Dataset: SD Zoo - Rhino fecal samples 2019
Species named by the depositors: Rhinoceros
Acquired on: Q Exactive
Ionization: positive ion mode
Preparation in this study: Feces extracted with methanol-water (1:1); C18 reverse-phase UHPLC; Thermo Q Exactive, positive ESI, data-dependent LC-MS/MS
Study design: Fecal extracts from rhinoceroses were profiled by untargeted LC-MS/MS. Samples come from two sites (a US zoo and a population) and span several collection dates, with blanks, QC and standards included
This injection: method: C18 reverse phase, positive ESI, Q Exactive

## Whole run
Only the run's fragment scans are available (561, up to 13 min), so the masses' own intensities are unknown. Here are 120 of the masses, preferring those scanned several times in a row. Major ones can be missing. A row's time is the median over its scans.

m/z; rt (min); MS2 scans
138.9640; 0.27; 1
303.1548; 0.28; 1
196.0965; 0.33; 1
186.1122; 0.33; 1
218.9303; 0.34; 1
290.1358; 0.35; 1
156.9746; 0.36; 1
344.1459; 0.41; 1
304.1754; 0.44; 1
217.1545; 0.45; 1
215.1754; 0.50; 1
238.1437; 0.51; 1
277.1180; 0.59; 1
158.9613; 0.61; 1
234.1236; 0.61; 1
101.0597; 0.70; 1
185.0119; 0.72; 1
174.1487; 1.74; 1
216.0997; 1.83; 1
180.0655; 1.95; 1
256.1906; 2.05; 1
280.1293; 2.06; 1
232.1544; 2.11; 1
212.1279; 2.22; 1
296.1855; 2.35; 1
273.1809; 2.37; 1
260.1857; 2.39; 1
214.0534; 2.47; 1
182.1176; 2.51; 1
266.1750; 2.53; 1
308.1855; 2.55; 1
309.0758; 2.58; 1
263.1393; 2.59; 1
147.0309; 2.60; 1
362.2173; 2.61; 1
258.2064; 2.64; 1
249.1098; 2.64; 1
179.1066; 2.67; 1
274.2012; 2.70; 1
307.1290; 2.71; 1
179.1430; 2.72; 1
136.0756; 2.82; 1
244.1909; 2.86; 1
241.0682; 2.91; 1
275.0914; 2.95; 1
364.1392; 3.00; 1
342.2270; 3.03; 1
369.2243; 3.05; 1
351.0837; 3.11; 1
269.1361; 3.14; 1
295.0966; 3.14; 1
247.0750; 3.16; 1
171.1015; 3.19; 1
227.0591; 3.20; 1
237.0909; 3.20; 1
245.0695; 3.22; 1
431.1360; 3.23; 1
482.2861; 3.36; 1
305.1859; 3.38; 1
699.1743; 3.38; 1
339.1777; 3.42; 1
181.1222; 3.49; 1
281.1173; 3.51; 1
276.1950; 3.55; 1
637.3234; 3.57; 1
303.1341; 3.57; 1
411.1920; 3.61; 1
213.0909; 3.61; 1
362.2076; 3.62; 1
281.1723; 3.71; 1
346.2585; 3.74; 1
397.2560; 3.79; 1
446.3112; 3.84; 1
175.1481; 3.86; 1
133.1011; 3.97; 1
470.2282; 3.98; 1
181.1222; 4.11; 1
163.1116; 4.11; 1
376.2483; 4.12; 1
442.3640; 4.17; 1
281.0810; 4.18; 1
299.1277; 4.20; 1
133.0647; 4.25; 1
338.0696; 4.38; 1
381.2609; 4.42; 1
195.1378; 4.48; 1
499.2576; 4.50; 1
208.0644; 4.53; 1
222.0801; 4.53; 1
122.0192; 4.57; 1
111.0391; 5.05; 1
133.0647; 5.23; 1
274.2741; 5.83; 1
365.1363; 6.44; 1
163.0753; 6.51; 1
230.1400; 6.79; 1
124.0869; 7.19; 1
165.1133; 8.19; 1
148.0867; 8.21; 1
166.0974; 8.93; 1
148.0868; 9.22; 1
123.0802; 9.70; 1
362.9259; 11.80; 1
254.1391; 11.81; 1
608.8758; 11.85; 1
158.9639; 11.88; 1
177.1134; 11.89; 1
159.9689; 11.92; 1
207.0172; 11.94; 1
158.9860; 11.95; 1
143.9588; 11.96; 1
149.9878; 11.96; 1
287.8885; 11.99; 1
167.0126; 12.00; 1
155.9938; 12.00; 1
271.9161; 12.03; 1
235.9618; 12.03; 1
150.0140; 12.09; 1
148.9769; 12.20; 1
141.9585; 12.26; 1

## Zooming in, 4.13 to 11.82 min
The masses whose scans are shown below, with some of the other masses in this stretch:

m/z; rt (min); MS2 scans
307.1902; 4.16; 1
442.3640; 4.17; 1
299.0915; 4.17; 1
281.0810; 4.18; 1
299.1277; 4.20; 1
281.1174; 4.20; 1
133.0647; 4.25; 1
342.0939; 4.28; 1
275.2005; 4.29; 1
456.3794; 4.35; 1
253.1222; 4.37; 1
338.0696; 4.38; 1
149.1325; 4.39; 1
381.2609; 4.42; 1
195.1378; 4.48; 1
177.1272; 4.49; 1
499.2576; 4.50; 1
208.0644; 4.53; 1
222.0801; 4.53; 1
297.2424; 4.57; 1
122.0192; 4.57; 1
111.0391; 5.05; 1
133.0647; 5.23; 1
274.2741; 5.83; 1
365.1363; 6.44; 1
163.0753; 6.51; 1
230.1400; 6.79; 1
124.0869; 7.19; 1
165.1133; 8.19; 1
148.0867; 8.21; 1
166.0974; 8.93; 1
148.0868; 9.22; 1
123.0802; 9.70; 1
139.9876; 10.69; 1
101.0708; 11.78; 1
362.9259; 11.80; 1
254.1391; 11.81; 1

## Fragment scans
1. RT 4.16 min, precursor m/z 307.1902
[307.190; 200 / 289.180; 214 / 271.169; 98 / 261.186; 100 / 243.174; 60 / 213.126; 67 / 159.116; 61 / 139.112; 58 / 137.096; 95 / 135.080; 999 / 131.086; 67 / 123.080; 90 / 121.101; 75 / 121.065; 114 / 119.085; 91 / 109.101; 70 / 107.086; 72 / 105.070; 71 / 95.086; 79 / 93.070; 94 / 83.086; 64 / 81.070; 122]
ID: Ion formula C18H27O4+; adduct and structure open. (p = 0.99).
Peak assignments: 307.190 = precursor | 289.180 = C18H25O3+ | 271.169 = C18H23O2+ | 261.186 = C17H25O2+ | 243.174 = C17H23O+ | 213.126 = C15H17O+ | 159.116 = C12H15+ | 139.112 = C9H15O+ | 137.096 = C9H13O+ | 135.080 = C9H11O+ | 131.086 = C10H11+ | 123.080 = C8H11O+ | 121.101 = C9H13+ | 121.065 = C8H9O+ | 119.085 = C9H11+ | 109.101 = C8H13+ | 107.086 = C8H11+ | 105.070 = C8H9+ | 95.086 = C7H11+ | 93.070 = C7H9+ | 83.086 = C6H11+ | 81.070 = C6H9+

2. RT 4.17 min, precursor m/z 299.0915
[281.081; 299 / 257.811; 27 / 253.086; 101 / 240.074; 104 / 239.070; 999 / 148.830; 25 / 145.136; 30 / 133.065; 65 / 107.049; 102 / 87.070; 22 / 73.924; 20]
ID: Ion formula C17H15O5+; adduct and structure open. (p = 1.00).
Peak assignments: 281.081 = C17H13O4+ | 253.086 = C16H13O3+ | 239.070 = C15H11O3+ | 133.065 = C9H9O+ | 107.049 = C7H7O+

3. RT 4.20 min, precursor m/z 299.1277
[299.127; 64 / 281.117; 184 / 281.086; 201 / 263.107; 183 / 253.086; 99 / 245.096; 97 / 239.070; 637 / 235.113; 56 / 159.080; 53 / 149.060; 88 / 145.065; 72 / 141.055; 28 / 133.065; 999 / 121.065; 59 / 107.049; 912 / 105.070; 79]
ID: Tentative: Enterolactone (C18H18O4, [M+H]+), Oc1cccc(CC2COC(=O)C2Cc2cccc(O)c2)c1, or a close isomer. (Lignans, neolignans and related compounds > Furanoid lignans).
Peak assignments: 299.127 = precursor | 281.117 = C18H17O3+ | 263.107 = C18H15O2+ | 245.096 = C18H13O+ | 235.113 = C17H15O+ | 159.080 = C11H11O+ | 149.060 = C9H9O2+ | 145.065 = C10H9O+ | 133.065 = C9H9O+ | 121.065 = C8H9O+ | 107.049 = C7H7O+ | 105.070 = C8H9+

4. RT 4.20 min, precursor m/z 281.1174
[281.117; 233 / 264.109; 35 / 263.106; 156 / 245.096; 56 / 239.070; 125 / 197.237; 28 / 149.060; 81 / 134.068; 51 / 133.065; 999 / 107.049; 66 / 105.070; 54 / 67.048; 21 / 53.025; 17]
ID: Appears at about the same time as scan 3, and together they fit one molecule, C18H18O4, as [M+H]+ there and [M+H-H2O]+ here. That would make the ion C18H17O3+.
Peak assignments: 281.117 = precursor | 263.106 = C18H15O2+ | 245.096 = C18H13O+ | 239.070 = C15H11O3+ | 149.060 = C9H9O2+ | 133.065 = C9H9O+ | 107.049 = C7H7O+ | 105.070 = C8H9+

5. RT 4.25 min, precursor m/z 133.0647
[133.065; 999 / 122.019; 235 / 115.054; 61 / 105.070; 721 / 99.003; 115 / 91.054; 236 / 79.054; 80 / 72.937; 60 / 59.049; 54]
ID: Ion formula C9H9O+; adduct and structure open. (p = 1.00).
Peak assignments: 133.065 = precursor | 115.054 = C9H7+ | 105.070 = C8H9+ | 91.054 = C7H7+ | 79.054 = C6H7+

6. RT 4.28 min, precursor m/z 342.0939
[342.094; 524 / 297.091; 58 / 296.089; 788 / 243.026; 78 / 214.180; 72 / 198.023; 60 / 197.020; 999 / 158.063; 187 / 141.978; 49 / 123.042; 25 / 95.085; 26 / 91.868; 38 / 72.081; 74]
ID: Ion C14H20N3O3S2+, likely [M+H]+ of C14H19N3O3S2; structure open. (p = 0.97). Likely class: Carboxylic acids and derivatives.
Possible structures for C14H19N3O3S2 [M+H]+ (probability): CCc1nc(C2=NC(C(=O)NC(C(=O)O)C(C)C)CS2)cs1 (in silico) (11%) | not listed (89%)
Peak assignments: 342.094 = precursor | 296.089 = C13H18N3OS2+ | 243.026 = C9H11N2O2S2+ | 197.020 = C8H9N2S2+ | 158.063 = C7H12NOS+ | 141.978 = C5H4NS2+ | 72.081 = C4H10N+

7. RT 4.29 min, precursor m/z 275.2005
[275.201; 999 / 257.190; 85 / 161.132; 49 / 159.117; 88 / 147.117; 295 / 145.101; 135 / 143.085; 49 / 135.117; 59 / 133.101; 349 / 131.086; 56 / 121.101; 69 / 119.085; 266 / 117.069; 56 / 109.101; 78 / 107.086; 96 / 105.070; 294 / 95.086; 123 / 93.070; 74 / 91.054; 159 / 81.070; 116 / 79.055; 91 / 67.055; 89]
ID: Ion formula C18H27O2+; adduct and structure open. (p = 1.00). Likely class: Fatty Acyls.
Peak assignments: 275.201 = precursor | 257.190 = C18H25O+ | 161.132 = C12H17+ | 159.117 = C12H15+ | 147.117 = C11H15+ | 145.101 = C11H13+ | 143.085 = C11H11+ | 135.117 = C10H15+ | 133.101 = C10H13+ | 131.086 = C10H11+ | 121.101 = C9H13+ | 119.085 = C9H11+ | 117.069 = C9H9+ | 109.101 = C8H13+ | 107.086 = C8H11+ | 105.070 = C8H9+ | 95.086 = C7H11+ | 93.070 = C7H9+ | 91.054 = C7H7+ | 81.070 = C6H9+ | 79.055 = C6H7+ | 67.055 = C5H7+

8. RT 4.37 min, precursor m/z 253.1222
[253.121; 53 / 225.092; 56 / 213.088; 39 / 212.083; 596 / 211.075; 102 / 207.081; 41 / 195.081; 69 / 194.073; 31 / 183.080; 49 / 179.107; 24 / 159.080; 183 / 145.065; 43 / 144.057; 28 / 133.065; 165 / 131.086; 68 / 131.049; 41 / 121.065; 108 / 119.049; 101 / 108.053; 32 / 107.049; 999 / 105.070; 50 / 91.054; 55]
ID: Ion formula C17H17O2+; adduct and structure open. (p = 1.00).
Peak assignments: 253.121 = precursor | 225.092 = C15H13O2+ | 212.083 = C14H12O2+• | 211.075 = C14H11O2+ | 195.081 = C14H11O+ | 183.080 = C13H11O+ | 159.080 = C11H11O+ | 145.065 = C10H9O+ | 133.065 = C9H9O+ | 131.086 = C10H11+ | 131.049 = C9H7O+ | 121.065 = C8H9O+ | 119.049 = C8H7O+ | 107.049 = C7H7O+ | 105.070 = C8H9+ | 91.054 = C7H7+

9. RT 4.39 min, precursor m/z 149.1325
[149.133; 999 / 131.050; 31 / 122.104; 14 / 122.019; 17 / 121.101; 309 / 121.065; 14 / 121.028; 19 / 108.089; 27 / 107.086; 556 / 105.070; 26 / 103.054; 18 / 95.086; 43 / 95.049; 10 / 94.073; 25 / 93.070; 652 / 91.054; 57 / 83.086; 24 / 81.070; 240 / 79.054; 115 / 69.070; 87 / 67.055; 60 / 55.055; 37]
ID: Ion formula C11H17+; adduct and structure open. (p = 1.00).
Peak assignments: 149.133 = precursor | 121.101 = C9H13+ | 107.086 = C8H11+ | 95.086 = C7H11+ | 93.070 = C7H9+ | 91.054 = C7H7+ | 81.070 = C6H9+ | 79.054 = C6H7+ | 69.070 = C5H9+ | 67.055 = C5H7+ | 55.055 = C4H7+

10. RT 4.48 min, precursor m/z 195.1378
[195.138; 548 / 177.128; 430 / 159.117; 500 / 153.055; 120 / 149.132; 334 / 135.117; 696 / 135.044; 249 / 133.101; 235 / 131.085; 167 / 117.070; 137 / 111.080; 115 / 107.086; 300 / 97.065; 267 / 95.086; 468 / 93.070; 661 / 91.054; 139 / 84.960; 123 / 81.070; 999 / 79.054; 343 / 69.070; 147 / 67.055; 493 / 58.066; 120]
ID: Ion formula C12H19O2+; adduct and structure open. (p = 1.00).
Peak assignments: 195.138 = precursor | 177.128 = C12H17O+ | 159.117 = C12H15+ | 149.132 = C11H17+ | 135.117 = C10H15+ | 133.101 = C10H13+ | 131.085 = C10H11+ | 117.070 = C9H9+ | 111.080 = C7H11O+ | 107.086 = C8H11+ | 97.065 = C6H9O+ | 95.086 = C7H11+ | 93.070 = C7H9+ | 91.054 = C7H7+ | 81.070 = C6H9+ | 79.054 = C6H7+ | 69.070 = C5H9+ | 67.055 = C5H7+

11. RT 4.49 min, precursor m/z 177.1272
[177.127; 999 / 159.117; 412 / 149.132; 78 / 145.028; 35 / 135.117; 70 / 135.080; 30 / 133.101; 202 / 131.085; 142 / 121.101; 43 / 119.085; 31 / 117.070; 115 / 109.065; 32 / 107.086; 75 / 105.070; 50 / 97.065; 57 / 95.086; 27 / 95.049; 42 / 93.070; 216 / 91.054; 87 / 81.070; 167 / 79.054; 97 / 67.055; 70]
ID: Ion formula C12H17O+; adduct and structure open. (p = 1.00).
Peak assignments: 177.127 = precursor | 159.117 = C12H15+ | 149.132 = C11H17+ | 135.117 = C10H15+ | 135.080 = C9H11O+ | 133.101 = C10H13+ | 131.085 = C10H11+ | 121.101 = C9H13+ | 119.085 = C9H11+ | 117.070 = C9H9+ | 109.065 = C7H9O+ | 107.086 = C8H11+ | 105.070 = C8H9+ | 97.065 = C6H9O+ | 95.086 = C7H11+ | 95.049 = C6H7O+ | 93.070 = C7H9+ | 91.054 = C7H7+ | 81.070 = C6H9+ | 79.054 = C6H7+ | 67.055 = C5H7+

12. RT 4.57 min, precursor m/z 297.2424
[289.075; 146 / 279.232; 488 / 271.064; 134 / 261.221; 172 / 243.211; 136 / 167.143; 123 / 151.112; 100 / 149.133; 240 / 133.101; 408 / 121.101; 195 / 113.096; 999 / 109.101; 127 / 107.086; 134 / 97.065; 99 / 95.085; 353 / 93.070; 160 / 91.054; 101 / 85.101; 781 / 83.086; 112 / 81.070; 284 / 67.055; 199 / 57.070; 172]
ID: Ion formula C18H33O3+; adduct and structure open. (p = 1.00). Likely class: Fatty Acyls.
Peak assignments: 279.232 = C18H31O2+ | 261.221 = C18H29O+ | 243.211 = C18H27+ | 167.143 = C11H19O+ | 151.112 = C10H15O+ | 149.133 = C11H17+ | 133.101 = C10H13+ | 121.101 = C9H13+ | 113.096 = C7H13O+ | 109.101 = C8H13+ | 107.086 = C8H11+ | 97.065 = C6H9O+ | 95.085 = C7H11+ | 93.070 = C7H9+ | 91.054 = C7H7+ | 85.101 = C6H13+ | 83.086 = C6H11+ | 81.070 = C6H9+ | 67.055 = C5H7+ | 57.070 = C4H9+

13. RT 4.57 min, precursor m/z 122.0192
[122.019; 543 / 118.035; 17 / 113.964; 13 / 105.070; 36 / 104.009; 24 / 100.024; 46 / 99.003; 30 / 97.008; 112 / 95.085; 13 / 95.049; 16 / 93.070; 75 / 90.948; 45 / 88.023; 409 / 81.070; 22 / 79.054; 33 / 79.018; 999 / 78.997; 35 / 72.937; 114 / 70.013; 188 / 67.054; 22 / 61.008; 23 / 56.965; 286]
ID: Unassigned.

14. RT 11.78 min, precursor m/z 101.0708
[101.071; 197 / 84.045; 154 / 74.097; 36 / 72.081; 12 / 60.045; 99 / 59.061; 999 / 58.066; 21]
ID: Ion C4H9N2O+, likely [M+H]+ of C4H8N2O; structure open. (p = 0.81). Likely class: Carboxylic acids and derivatives.
Possible structures for C4H8N2O [M+H]+ (probability): N-(1-aminoethylidene)acetamide, CC(=O)N=C(C)N (20%) | N-(methyliminomethyl)acetamide, CN=CNC(C)=O (5%) | not listed (75%)
Peak assignments: 101.071 = precursor | 84.045 = C4H6NO+ | 60.045 = C2H6NO+ | 59.061 = C2H7N2+

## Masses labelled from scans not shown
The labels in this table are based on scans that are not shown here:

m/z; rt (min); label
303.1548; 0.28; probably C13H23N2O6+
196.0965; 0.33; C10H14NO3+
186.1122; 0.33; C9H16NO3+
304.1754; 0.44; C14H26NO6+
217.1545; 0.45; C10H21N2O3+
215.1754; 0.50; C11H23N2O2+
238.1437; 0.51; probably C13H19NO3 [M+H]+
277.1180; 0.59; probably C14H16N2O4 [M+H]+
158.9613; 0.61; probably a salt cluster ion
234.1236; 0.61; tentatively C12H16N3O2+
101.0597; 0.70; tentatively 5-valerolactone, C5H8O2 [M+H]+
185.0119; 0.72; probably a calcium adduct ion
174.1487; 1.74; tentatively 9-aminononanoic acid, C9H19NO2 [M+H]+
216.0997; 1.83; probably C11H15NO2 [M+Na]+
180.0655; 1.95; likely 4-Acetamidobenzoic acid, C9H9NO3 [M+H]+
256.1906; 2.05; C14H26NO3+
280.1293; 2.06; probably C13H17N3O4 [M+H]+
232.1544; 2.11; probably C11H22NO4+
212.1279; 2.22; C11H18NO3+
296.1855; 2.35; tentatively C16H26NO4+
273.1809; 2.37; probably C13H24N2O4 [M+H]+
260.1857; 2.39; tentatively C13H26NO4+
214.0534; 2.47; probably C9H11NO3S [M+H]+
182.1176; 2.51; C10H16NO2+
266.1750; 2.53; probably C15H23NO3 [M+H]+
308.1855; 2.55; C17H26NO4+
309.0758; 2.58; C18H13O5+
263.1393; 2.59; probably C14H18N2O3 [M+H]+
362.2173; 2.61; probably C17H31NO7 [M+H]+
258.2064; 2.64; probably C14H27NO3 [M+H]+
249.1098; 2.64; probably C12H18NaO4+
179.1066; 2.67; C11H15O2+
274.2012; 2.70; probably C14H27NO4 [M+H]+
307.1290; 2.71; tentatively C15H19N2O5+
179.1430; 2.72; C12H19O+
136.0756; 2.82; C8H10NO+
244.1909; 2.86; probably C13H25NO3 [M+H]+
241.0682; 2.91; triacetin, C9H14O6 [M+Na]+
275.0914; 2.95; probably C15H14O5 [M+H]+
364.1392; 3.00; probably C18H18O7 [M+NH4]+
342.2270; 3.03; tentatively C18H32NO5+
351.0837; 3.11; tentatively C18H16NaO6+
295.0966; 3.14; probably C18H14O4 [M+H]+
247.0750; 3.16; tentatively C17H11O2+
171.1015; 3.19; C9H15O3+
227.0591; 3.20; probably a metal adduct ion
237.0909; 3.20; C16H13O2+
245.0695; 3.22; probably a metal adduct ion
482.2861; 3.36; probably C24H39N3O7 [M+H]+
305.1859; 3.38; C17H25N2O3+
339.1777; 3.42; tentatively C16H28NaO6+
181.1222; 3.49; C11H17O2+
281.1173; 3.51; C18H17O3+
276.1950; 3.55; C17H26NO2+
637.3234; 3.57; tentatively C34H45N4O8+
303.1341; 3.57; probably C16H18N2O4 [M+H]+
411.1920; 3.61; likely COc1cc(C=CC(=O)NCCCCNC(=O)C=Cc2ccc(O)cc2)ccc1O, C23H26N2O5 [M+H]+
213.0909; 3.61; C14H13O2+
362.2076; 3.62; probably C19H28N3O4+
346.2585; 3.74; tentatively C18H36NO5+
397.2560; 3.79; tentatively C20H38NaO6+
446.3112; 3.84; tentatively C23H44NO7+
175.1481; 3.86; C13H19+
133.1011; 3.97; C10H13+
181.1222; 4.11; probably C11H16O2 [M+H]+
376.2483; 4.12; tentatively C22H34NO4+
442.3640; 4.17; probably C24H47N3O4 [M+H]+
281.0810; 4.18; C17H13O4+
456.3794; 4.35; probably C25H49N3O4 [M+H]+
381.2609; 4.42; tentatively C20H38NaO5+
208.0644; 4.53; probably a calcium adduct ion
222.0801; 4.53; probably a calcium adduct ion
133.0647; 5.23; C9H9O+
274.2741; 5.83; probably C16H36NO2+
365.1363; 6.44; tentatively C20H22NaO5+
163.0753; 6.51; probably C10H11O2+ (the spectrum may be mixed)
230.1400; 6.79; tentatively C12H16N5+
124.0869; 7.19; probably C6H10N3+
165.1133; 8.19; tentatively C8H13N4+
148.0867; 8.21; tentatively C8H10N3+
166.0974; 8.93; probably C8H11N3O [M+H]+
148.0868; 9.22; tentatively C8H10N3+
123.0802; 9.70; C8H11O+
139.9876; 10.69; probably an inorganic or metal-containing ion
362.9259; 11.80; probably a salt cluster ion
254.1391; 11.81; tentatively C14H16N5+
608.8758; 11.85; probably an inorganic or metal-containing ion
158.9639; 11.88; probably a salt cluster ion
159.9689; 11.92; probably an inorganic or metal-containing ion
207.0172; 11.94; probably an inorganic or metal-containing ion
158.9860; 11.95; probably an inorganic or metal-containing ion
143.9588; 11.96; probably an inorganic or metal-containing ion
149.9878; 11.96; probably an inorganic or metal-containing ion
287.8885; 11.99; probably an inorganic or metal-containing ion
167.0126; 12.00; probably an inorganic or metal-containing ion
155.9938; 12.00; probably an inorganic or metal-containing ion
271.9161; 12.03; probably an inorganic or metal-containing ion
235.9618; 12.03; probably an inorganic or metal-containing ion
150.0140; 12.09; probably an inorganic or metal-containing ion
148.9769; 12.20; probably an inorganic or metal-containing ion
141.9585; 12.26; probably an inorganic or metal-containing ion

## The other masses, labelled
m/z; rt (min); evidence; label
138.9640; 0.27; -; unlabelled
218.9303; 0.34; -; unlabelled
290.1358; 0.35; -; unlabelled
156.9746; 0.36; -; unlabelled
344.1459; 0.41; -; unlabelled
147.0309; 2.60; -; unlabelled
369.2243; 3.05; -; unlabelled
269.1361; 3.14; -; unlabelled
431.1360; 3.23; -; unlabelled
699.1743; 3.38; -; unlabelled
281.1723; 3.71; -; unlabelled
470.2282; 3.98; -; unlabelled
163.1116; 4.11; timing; probably [M+H-H2O]+ of the molecule that gives 181.1222 (C11H16O2)
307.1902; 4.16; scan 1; C18H27O4+
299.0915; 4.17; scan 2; C17H15O5+
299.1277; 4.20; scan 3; tentatively Enterolactone or an isomer, C18H18O4 [M+H]+
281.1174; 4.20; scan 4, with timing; probably [M+H-H2O]+ of the molecule that gives 299.1277 (tentatively Enterolactone or an isomer)
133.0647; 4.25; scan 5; C9H9O+
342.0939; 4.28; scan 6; probably C14H19N3O3S2 [M+H]+
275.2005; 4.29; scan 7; C18H27O2+
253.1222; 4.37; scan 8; C17H17O2+
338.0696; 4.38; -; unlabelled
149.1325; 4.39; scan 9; C11H17+
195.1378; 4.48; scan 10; C12H19O2+
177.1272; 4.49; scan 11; C12H17O+
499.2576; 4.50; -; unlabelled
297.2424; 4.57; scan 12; C18H33O3+
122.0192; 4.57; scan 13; unlabelled
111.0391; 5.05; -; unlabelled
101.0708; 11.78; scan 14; probably C4H8N2O [M+H]+
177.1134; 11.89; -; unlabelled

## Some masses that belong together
- At 4.11 min, 2 masses probably come from one molecule, C11H16O2: 181.1222 [M+H]+ and 163.1116 [M+H-H2O]+.
- At 4.20 min, 2 masses probably come from one molecule, tentatively Enterolactone or an isomer (C18H18O4): 299.1277 [M+H]+ and 281.1174 [M+H-H2O]+.